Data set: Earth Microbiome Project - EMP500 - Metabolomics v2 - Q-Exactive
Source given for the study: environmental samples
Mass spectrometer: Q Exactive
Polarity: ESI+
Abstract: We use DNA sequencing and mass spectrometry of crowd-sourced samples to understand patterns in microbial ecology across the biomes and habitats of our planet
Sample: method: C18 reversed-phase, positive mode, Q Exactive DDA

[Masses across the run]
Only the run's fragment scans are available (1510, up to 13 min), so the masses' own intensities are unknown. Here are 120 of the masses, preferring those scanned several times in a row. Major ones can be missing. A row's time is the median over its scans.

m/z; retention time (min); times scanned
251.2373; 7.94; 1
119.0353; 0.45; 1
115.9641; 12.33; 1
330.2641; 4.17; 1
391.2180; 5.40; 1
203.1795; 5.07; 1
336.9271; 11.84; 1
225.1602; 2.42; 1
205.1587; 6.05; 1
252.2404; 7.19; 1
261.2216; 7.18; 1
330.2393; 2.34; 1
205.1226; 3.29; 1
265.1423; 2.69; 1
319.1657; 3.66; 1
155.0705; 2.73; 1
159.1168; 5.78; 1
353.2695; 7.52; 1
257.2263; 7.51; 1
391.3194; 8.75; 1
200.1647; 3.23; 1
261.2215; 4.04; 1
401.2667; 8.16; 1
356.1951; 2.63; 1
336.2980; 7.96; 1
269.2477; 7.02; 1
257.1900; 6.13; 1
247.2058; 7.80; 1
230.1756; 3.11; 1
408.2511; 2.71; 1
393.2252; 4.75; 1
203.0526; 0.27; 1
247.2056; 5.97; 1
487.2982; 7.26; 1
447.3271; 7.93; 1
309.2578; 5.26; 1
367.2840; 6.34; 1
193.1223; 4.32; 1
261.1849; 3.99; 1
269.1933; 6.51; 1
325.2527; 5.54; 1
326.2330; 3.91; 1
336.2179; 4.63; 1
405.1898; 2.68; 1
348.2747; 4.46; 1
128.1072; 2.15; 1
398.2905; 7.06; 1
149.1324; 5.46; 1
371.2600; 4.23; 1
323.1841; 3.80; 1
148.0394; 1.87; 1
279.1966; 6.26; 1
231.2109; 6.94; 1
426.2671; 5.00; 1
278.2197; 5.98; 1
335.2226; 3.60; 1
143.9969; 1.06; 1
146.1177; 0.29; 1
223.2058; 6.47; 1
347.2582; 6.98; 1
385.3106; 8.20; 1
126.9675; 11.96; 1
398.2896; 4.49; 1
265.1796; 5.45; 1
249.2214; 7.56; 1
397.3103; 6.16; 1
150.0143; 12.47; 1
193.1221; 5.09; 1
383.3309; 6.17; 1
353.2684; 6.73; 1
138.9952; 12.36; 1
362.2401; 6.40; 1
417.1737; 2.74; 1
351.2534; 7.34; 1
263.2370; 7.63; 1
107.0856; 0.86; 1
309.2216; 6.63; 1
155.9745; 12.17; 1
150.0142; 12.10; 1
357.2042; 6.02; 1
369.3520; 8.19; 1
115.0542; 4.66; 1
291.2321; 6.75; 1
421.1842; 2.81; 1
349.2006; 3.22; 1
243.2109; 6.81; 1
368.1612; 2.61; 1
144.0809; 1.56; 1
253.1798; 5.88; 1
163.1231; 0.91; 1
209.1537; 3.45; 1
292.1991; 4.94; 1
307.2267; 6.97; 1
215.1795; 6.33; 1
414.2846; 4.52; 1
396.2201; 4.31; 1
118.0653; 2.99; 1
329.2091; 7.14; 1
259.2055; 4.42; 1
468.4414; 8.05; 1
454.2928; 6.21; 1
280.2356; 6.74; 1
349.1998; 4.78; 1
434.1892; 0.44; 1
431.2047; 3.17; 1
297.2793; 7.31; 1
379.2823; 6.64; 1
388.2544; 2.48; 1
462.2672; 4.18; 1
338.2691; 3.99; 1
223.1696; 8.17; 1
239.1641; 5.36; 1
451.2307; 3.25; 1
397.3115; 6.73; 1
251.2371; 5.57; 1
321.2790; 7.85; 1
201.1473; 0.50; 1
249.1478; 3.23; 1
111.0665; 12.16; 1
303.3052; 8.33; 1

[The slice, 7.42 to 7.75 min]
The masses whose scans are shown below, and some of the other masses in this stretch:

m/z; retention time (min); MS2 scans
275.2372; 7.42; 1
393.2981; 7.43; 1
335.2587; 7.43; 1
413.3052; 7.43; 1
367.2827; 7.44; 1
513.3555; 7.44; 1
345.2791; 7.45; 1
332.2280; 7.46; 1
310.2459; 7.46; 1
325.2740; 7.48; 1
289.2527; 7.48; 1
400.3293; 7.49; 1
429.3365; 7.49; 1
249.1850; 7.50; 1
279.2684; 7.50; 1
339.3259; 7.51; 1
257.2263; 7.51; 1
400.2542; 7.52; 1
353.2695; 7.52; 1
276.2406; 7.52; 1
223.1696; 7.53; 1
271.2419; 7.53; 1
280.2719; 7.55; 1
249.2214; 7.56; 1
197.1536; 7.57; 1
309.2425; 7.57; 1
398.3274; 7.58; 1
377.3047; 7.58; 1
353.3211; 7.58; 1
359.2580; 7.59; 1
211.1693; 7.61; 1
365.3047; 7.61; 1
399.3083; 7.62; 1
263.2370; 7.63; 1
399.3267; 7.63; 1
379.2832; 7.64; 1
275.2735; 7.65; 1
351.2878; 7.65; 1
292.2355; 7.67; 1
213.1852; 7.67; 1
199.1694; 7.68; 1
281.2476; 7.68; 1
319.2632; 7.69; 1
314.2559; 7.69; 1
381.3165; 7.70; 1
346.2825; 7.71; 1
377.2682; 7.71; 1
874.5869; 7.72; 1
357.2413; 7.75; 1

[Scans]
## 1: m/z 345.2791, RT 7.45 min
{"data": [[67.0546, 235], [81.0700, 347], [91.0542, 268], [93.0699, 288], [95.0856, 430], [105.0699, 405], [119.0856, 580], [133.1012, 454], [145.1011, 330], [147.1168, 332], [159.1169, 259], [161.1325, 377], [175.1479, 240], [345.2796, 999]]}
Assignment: The ion is C23H37O2+.
Assigned peaks:
  345.2796: C23H37O2+ (precursor)
  175.1479: C13H19+
  161.1325: C12H17+
  119.0856: C9H11+
  105.0699: C8H9+
  95.0856: C7H11+
  93.0699: C7H9+
  91.0542: C7H7+
  81.0700: C6H9+
  67.0546: C5H7+

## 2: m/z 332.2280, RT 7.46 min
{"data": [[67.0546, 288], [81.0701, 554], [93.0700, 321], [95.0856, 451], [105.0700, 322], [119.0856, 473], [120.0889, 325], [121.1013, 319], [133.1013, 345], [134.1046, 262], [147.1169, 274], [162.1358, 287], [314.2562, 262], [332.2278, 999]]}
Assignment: Fragments with one fitting formula: 119.0856 C9H11+, 105.0700 C8H9+, 95.0856 C7H11+, 93.0700 C7H9+, 81.0701 C6H9+, 67.0546 C5H7+. No confident formula. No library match.

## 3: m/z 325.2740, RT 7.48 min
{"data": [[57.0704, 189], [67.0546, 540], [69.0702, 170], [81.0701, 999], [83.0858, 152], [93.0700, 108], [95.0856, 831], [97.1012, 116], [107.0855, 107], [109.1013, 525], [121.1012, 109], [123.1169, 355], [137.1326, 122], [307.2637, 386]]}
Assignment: The ion is C20H37O3+.
Assigned peaks:
  307.2637: C20H35O2+ (loss of H2O)
  137.1326: C10H17+
  123.1169: C9H15+
  109.1013: C8H13+
  107.0855: C8H11+
  97.1012: C7H13+
  95.0856: C7H11+
  93.0700: C7H9+
  83.0858: C6H11+
  81.0701: C6H9+
  69.0702: C5H9+
  67.0546: C5H7+
  57.0704: C4H9+

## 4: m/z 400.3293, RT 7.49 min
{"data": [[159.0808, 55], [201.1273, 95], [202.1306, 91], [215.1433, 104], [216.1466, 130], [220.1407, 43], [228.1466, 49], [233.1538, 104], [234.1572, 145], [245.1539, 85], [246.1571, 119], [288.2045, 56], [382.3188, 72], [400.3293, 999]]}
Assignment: Tentative composition C27H43O2+. Likely class: Steroids and steroid derivatives. What was isolated is the M+1 isotope of that ion.

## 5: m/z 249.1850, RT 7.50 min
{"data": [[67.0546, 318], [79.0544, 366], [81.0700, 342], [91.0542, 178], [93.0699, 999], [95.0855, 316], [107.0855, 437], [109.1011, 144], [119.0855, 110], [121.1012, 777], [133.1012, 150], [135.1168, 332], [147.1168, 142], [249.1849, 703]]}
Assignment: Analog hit: FA 18:4 | [M+H]+ | delta -28.0313 | -C2H4. That gives C16H24O2 ([M+H]+). Probably C2H4 fewer (chain two carbons shorter); the site is not known. The link is tentative.
Assigned peaks:
  249.1849: C16H25O2+ (precursor)
  119.0855: C9H11+
  109.1011: C8H13+
  107.0855: C8H11+
  95.0855: C7H11+
  93.0699: C7H9+
  91.0542: C7H7+
  81.0700: C6H9+
  79.0544: C6H7+
  67.0546: C5H7+

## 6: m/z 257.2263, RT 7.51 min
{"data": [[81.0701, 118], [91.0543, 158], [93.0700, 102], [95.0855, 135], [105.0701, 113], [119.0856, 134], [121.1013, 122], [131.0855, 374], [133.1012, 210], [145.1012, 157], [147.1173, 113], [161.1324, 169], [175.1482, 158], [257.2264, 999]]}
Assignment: The ion is C19H29+.
Assigned peaks:
  257.2264: C19H29+ (precursor)
  175.1482: C13H19+ (loss of C6H10)
  161.1324: C12H17+ (loss of C7H12)
  119.0856: C9H11+
  105.0701: C8H9+
  95.0855: C7H11+
  93.0700: C7H9+
  91.0543: C7H7+
  81.0701: C6H9+

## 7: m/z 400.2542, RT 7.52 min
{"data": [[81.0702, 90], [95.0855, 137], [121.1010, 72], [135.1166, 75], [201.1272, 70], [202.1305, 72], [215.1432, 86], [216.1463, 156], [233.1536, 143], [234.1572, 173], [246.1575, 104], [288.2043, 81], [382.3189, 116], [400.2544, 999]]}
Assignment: Fragments with one fitting formula: 95.0855 C7H11+, 81.0702 C6H9+. No confident formula. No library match.

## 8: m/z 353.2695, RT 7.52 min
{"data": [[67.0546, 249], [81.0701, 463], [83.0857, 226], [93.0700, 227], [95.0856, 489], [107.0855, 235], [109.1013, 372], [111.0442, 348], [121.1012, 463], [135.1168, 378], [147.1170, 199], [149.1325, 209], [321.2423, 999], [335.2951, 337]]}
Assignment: The ion is C21H37O4+.
Assigned peaks:
  321.2423: C20H33O3+ (loss of CH4O)
  149.1325: C11H17+
  111.0442: C6H7O2+
  109.1013: C8H13+
  107.0855: C8H11+
  95.0856: C7H11+
  93.0700: C7H9+
  83.0857: C6H11+
  81.0701: C6H9+
  67.0546: C5H7+

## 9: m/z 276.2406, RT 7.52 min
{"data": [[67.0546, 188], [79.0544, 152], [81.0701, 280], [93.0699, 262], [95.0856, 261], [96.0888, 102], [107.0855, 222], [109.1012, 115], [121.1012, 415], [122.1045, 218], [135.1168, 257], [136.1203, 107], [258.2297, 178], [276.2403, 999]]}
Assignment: Tentative composition C19H31O+. What was isolated is the M+1 isotope of that ion.

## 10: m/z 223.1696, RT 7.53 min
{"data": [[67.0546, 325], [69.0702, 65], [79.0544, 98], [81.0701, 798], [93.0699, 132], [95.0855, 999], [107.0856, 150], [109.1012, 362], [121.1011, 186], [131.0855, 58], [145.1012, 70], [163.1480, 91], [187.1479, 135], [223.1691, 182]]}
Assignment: The ion is C14H23O2+.
Assigned peaks:
  223.1691: C14H23O2+ (precursor)
  187.1479: C14H19+ (loss of 2 H2O)
  163.1480: C12H19+ (loss of C2H4O2)
  109.1012: C8H13+
  107.0856: C8H11+
  95.0855: C7H11+
  93.0699: C7H9+
  81.0701: C6H9+
  79.0544: C6H7+
  69.0702: C5H9+
  67.0546: C5H7+

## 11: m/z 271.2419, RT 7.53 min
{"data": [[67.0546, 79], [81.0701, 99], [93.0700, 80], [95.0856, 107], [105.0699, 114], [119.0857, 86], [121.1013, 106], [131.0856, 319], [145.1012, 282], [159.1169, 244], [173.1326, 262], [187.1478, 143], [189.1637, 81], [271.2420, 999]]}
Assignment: The ion is C20H31+.
Assigned peaks:
  271.2420: C20H31+ (precursor)
  189.1637: C14H21+ (loss of C6H10)
  187.1478: C14H19+ (loss of C6H12)
  173.1326: C13H17+ (loss of C7H14)
  119.0857: C9H11+
  105.0699: C8H9+
  95.0856: C7H11+
  93.0700: C7H9+
  81.0701: C6H9+
  67.0546: C5H7+

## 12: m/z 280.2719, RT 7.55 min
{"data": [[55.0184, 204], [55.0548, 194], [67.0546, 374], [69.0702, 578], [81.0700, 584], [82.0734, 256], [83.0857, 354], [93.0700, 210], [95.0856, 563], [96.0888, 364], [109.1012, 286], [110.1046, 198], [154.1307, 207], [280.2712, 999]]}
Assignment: Tentative composition C19H35O+. What was isolated is the M+1 isotope of that ion.

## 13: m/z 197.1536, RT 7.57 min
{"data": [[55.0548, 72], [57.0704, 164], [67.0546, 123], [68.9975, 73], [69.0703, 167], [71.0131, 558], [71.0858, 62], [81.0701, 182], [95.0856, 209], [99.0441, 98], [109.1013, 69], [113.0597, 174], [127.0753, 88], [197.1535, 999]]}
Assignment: The ion is C12H21O2+.
Assigned peaks:
  197.1535: C12H21O2+ (precursor)
  127.0753: C7H11O2+ (loss of C5H10)
  113.0597: C6H9O2+ (loss of C6H12)
  109.1013: C8H13+ (loss of C4H8O2)
  99.0441: C5H7O2+ (loss of C7H14)
  95.0856: C7H11+
  81.0701: C6H9+
  71.0858: C5H11+
  71.0131: C3H3O2+
  69.0703: C5H9+
  68.9975: C3HO2+
  67.0546: C5H7+
  57.0704: C4H9+
  55.0548: C4H7+

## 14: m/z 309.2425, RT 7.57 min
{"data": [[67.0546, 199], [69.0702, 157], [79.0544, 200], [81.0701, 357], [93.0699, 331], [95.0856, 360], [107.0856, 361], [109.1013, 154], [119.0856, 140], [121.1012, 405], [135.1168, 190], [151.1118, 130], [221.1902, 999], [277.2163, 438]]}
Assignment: The ion is C19H33O3+.
Assigned peaks:
  277.2163: C18H29O2+ (loss of CH4O)
  221.1902: C15H25O+ (loss of C4H8O2)
  151.1118: C10H15O+
  119.0856: C9H11+
  109.1013: C8H13+
  107.0856: C8H11+
  95.0856: C7H11+
  93.0699: C7H9+
  81.0701: C6H9+
  79.0544: C6H7+
  69.0702: C5H9+
  67.0546: C5H7+

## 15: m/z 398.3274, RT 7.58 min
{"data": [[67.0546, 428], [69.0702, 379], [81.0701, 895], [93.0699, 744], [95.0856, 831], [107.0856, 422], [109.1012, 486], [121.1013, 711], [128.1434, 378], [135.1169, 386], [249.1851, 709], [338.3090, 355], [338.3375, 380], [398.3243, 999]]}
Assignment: Tentative composition C23H44NO4+.
Assigned peaks:
  398.3243: C23H44NO4+ (precursor)
  128.1434: C8H18N+
  109.1012: C8H13+
  107.0856: C8H11+
  95.0856: C7H11+
  93.0699: C7H9+
  81.0701: C6H9+
  69.0702: C5H9+
  67.0546: C5H7+

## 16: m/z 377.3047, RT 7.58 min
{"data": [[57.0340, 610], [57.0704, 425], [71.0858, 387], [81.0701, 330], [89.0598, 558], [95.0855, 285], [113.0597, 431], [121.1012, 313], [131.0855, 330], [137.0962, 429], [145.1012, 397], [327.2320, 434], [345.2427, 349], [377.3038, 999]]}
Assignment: Tentative composition C24H41O3+.
Assigned peaks:
  377.3038: C24H41O3+ (precursor)
  137.0962: C9H13O+
  113.0597: C6H9O2+
  95.0855: C7H11+
  81.0701: C6H9+
  71.0858: C5H11+
  57.0704: C4H9+
  57.0340: C3H5O+

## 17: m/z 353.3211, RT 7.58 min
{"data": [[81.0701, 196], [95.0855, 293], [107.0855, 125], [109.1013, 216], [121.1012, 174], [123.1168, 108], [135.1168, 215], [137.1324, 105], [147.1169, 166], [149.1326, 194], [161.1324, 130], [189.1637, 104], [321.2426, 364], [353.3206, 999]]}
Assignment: Tentative composition C26H41+.
Assigned peaks:
  353.3206: C26H41+ (precursor)
  189.1637: C14H21+
  161.1324: C12H17+
  149.1326: C11H17+
  137.1324: C10H17+
  123.1168: C9H15+
  109.1013: C8H13+
  107.0855: C8H11+
  95.0855: C7H11+
  81.0701: C6H9+

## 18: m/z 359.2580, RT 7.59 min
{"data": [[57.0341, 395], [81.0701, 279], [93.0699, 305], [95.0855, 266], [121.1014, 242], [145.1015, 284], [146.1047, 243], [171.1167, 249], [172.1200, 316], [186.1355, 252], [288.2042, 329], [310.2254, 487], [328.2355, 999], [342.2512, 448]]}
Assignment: Tentative composition C23H35O3+.
Assigned peaks:
  171.1167: C13H15+
  95.0855: C7H11+
  93.0699: C7H9+
  81.0701: C6H9+
  57.0341: C3H5O+
Chance of each structure for C23H38O5 [M+H-2H2O]+:
  Gemeprost, CCCCC(C)(C)C(O)C=CC1C(O)CC(=O)C1CCCCC=CC(=O)OC, p=21%
  other, p=79%

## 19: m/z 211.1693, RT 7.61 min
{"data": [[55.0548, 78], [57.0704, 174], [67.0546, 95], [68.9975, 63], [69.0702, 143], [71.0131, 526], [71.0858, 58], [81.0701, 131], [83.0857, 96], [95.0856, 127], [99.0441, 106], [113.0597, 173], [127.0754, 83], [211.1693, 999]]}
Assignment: The ion is C13H23O2+.
Assigned peaks:
  211.1693: C13H23O2+ (precursor)
  127.0754: C7H11O2+ (loss of C6H12)
  113.0597: C6H9O2+ (loss of C7H14)
  99.0441: C5H7O2+
  95.0856: C7H11+
  83.0857: C6H11+
  81.0701: C6H9+
  71.0858: C5H11+
  71.0131: C3H3O2+
  69.0702: C5H9+
  68.9975: C3HO2+
  67.0546: C5H7+
  57.0704: C4H9+
  55.0548: C4H7+

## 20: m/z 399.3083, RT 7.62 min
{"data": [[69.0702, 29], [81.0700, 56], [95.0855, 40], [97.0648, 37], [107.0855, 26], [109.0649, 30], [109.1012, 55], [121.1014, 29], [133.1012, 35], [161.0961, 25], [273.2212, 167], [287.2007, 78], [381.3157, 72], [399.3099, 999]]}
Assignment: Fragments with one fitting formula: 109.1012 C8H13+, 109.0649 C7H9O+, 107.0855 C8H11+, 97.0648 C6H9O+, 95.0855 C7H11+, 81.0700 C6H9+, 69.0702 C5H9+. No confident formula. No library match.

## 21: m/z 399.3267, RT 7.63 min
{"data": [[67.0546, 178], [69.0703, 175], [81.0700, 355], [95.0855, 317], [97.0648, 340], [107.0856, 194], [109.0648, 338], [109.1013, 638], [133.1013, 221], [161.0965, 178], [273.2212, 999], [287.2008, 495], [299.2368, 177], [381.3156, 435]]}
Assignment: The ion is C27H43O2+.
Assigned peaks:
  381.3156: C27H41O+ (loss of H2O)
  299.2368: C21H31O+
  287.2008: C19H27O2+
  273.2212: C19H29O+
  161.0965: C11H13O+
  109.1013: C8H13+
  109.0648: C7H9O+
  107.0856: C8H11+
  97.0648: C6H9O+
  95.0855: C7H11+
  81.0700: C6H9+
  69.0703: C5H9+
  67.0546: C5H7+

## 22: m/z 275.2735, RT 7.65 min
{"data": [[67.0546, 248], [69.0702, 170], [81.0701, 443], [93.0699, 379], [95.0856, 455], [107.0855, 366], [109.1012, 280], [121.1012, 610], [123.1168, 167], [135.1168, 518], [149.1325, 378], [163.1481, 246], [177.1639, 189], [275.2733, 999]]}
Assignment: The ion is C20H35+.
Assigned peaks:
  275.2733: C20H35+ (precursor)
  177.1639: C13H21+ (loss of C7H14)
  163.1481: C12H19+
  149.1325: C11H17+
  123.1168: C9H15+
  109.1012: C8H13+
  107.0855: C8H11+
  95.0856: C7H11+
  93.0699: C7H9+
  81.0701: C6H9+
  69.0702: C5H9+
  67.0546: C5H7+

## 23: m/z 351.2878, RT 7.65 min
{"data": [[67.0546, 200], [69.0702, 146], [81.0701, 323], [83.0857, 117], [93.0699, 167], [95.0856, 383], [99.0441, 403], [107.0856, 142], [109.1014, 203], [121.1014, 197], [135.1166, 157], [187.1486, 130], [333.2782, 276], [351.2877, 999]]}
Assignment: The ion is C22H39O3+.
Assigned peaks:
  351.2877: C22H39O3+ (precursor)
  333.2782: C22H37O2+ (loss of H2O)
  187.1486: C14H19+
  109.1014: C8H13+
  107.0856: C8H11+
  99.0441: C5H7O2+
  95.0856: C7H11+
  93.0699: C7H9+
  83.0857: C6H11+
  81.0701: C6H9+
  69.0702: C5H9+
  67.0546: C5H7+

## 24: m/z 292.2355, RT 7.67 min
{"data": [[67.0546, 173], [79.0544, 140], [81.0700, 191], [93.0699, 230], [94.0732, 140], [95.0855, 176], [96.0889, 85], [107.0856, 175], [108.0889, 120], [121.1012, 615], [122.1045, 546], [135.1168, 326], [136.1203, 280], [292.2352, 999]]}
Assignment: The ion is C19H31O2+. Likely class: Fatty Acyls. What was isolated is the M+1 isotope of that ion.

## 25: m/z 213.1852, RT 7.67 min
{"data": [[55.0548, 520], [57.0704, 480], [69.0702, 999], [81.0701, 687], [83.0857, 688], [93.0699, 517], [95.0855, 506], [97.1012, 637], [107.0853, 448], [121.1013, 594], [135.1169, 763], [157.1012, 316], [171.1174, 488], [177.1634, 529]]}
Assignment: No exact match. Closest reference: 16-hydroxypalmitic acid, O=C(O)CCCCCCCCCCCCCCCO ([M+H-H2O]+ 255.2319), shifted by -42.0470 (-C3H6). That gives C13H25O2+. Treat the relationship as a lead only.
Assigned peaks:
  177.1634: C13H21+ (loss of 2 H2O)
  107.0853: C8H11+
  97.1012: C7H13+
  95.0855: C7H11+
  93.0699: C7H9+
  83.0857: C6H11+
  81.0701: C6H9+
  69.0702: C5H9+
  57.0704: C4H9+
  55.0548: C4H7+

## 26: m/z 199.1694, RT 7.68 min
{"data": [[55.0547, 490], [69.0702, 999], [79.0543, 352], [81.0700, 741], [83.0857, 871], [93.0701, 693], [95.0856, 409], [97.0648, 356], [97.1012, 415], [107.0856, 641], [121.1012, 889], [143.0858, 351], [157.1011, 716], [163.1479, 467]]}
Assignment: The ion is C12H23O2+.
Assigned peaks:
  163.1479: C12H19+ (loss of 2 H2O)
  107.0856: C8H11+
  97.1012: C7H13+
  97.0648: C6H9O+
  95.0856: C7H11+
  93.0701: C7H9+
  83.0857: C6H11+
  81.0700: C6H9+
  79.0543: C6H7+
  69.0702: C5H9+
  55.0547: C4H7+

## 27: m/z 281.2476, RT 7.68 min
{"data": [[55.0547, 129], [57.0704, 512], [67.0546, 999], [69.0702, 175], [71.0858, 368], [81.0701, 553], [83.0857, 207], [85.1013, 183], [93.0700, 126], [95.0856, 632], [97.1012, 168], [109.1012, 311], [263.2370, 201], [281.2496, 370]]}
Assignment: The ion is C18H33O2+. Likely class: Fatty Acyls.
Assigned peaks:
  281.2496: C18H33O2+ (precursor)
  263.2370: C18H31O+ (loss of H2O)
  109.1012: C8H13+
  97.1012: C7H13+
  95.0856: C7H11+
  93.0700: C7H9+
  85.1013: C6H13+
  83.0857: C6H11+
  81.0701: C6H9+
  71.0858: C5H11+
  69.0702: C5H9+
  67.0546: C5H7+
  57.0704: C4H9+
  55.0547: C4H7+

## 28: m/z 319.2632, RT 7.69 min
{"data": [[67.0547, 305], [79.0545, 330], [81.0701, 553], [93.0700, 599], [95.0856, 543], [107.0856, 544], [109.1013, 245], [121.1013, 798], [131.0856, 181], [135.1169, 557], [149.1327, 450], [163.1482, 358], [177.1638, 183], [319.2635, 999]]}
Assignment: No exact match. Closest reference: FA 20:3;O ([M+H-H2O]+ 305.2475), shifted by +14.0157 (+CH2). That gives C21H35O2+. Likely change: one more CH2 (methylated form or homolog). The formula is firmer than the structure.
Assigned peaks:
  319.2635: C21H35O2+ (precursor)
  177.1638: C13H21+
  163.1482: C12H19+
  149.1327: C11H17+
  109.1013: C8H13+
  107.0856: C8H11+
  95.0856: C7H11+
  93.0700: C7H9+
  81.0701: C6H9+
  79.0545: C6H7+
  67.0547: C5H7+

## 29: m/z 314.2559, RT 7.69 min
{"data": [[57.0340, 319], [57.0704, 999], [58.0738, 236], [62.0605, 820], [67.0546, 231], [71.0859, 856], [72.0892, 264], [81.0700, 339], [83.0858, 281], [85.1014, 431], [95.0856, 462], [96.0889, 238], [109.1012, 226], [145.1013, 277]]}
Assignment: Tentative composition C22H33O+. What was isolated is the M+1 isotope of that ion.

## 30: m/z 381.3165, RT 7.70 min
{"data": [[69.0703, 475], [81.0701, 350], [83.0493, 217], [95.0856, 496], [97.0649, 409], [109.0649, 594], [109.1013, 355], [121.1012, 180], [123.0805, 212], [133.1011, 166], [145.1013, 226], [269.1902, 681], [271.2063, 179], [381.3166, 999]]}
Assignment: The ion is C27H41O+. Likely class: Steroids and steroid derivatives.
Assigned peaks:
  381.3166: C27H41O+ (precursor)
  271.2063: C19H27O+
  269.1902: C19H25O+
  123.0805: C8H11O+
  109.1013: C8H13+
  109.0649: C7H9O+
  97.0649: C6H9O+
  95.0856: C7H11+
  83.0493: C5H7O+
  81.0701: C6H9+
  69.0703: C5H9+

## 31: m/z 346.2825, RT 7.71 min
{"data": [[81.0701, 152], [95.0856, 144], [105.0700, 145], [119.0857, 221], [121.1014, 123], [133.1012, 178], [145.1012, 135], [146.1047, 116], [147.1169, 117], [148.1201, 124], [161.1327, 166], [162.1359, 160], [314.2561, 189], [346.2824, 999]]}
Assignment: Probably FA 22:4;O methyl ester, C23H38O3, as [M+H-H2O]+. What was isolated is the M+1 isotope of that ion.

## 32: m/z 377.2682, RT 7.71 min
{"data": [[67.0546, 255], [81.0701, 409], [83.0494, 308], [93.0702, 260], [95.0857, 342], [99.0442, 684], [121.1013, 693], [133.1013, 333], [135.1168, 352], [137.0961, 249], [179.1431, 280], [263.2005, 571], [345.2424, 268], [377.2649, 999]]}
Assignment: The ion is C23H37O4+. This ion alone may not settle the call.
Assigned peaks:
  377.2649: C23H37O4+ (precursor)
  345.2424: C22H33O3+ (loss of CH4O)
  263.2005: C17H27O2+
  179.1431: C12H19O+
  137.0961: C9H13O+
  99.0442: C5H7O2+
  95.0857: C7H11+
  93.0702: C7H9+
  83.0494: C5H7O+
  81.0701: C6H9+
  67.0546: C5H7+

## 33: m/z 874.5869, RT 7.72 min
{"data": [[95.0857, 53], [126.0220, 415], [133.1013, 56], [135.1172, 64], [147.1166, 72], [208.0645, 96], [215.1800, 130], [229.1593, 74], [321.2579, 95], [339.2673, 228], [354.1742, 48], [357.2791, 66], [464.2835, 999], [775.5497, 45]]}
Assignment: C50H84NO9S+; most likely C50H83NO9S as [M+H]+. No structure assigned. Likely class: Steroids and steroid derivatives.
Assigned peaks:
  775.5497: C49H75O7+
  464.2835: C26H42NO4S+
  357.2791: C24H37O2+
  354.1742: C18H28NO4S+
  339.2673: C24H35O+
  321.2579: C24H33+
  229.1593: C16H21O+
  215.1800: C16H23+
  208.0645: C7H14NO4S+
  126.0220: C2H8NO3S+
  95.0857: C7H11+
Chance of each structure for C50H83NO9S [M+H]+:
  CC(CCC(=O)OC1CCC2(C)C(CCC3C2CC(O)C2(C)C(C(C)CCC(=O)NCCS(=O)(=O)O)CCC32)C1)C1CCC2C3C(O)CC4CC(O)CCC4(C)C3CCC12C, p=22%
  CC(CCC(=O)OC1CCC2(C)C(CCC3C2CC(O)C2(C)C(C(C)CCC(=O)NCCS(=O)(=O)O)CCC32)C1)C1CCC2C3CCC4CC(O)CCC4(C)C3CC(O)C12C (in silico), p=12%
  CC(CCC(=O)OC1CCC2(C)C(C1)CC(O)C1C2CCC2(C)C(C(C)CCC(=O)NCCS(=O)(=O)O)CCC12)C1CCC2C3C(O)CC4CC(O)CCC4(C)C3CCC12C, p=9%
  CC(CCC(=O)OC1CC2CC(O)CCC2(C)C2CCC3(C)C(C(C)CCC(=O)NCCS(=O)(=O)O)CCC3C12)C1CCC2C3C(O)CC4CC(O)CCC4(C)C3CCC12C, p=4%
  other, p=53%

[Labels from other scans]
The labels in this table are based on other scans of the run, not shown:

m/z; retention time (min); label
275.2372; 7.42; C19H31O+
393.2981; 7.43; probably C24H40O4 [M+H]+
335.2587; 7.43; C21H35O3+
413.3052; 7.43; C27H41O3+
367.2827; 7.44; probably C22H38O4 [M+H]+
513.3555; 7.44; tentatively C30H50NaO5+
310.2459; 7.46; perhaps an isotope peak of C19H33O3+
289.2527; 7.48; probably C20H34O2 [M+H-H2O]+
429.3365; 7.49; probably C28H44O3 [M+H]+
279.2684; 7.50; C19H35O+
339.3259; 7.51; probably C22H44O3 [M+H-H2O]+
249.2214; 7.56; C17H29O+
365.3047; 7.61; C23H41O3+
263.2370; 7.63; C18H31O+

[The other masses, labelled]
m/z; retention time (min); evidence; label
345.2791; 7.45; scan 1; C23H37O2+
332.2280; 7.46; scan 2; not assigned
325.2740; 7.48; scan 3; C20H37O3+
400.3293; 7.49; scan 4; perhaps an isotope peak of C27H43O2+
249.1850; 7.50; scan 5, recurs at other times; probably C16H24O2 [M+H]+ (perhaps background, or a peak's tail)
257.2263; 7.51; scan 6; C19H29+
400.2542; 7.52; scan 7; not assigned
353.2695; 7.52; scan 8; C21H37O4+
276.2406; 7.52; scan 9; perhaps an isotope peak of C19H31O+
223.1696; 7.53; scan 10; C14H23O2+
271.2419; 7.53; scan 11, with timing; probably [M+H-2H2O]+ of the molecule that gives 289.2527 (C20H34O2)
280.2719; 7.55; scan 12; perhaps an isotope peak of C19H35O+
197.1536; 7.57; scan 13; C12H21O2+
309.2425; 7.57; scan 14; C19H33O3+
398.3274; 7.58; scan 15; tentatively C23H44NO4+
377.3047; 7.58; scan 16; tentatively C24H41O3+
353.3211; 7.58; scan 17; tentatively C26H41+
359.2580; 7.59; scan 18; tentatively C23H35O3+
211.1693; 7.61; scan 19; C13H23O2+
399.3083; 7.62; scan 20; not assigned
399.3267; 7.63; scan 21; C27H43O2+
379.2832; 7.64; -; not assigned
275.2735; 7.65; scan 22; C20H35+
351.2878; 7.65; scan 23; C22H39O3+
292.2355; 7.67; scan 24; perhaps an isotope peak of C19H31O2+
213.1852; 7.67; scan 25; C13H25O2+
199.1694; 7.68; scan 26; C12H23O2+
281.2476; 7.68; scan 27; C18H33O2+
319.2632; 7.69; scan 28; C21H35O2+
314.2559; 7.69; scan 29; perhaps an isotope peak of C22H33O+
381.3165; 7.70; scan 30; C27H41O+
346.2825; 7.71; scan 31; perhaps an isotope peak of C23H37O2+
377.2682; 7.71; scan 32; probably C23H37O4+
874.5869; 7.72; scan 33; probably C50H83NO9S [M+H]+
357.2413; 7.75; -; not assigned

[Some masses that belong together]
- At 7.48 min, 2 masses probably come from one molecule, C20H34O2: 289.2527 [M+H-H2O]+ and 271.2419 [M+H-2H2O]+.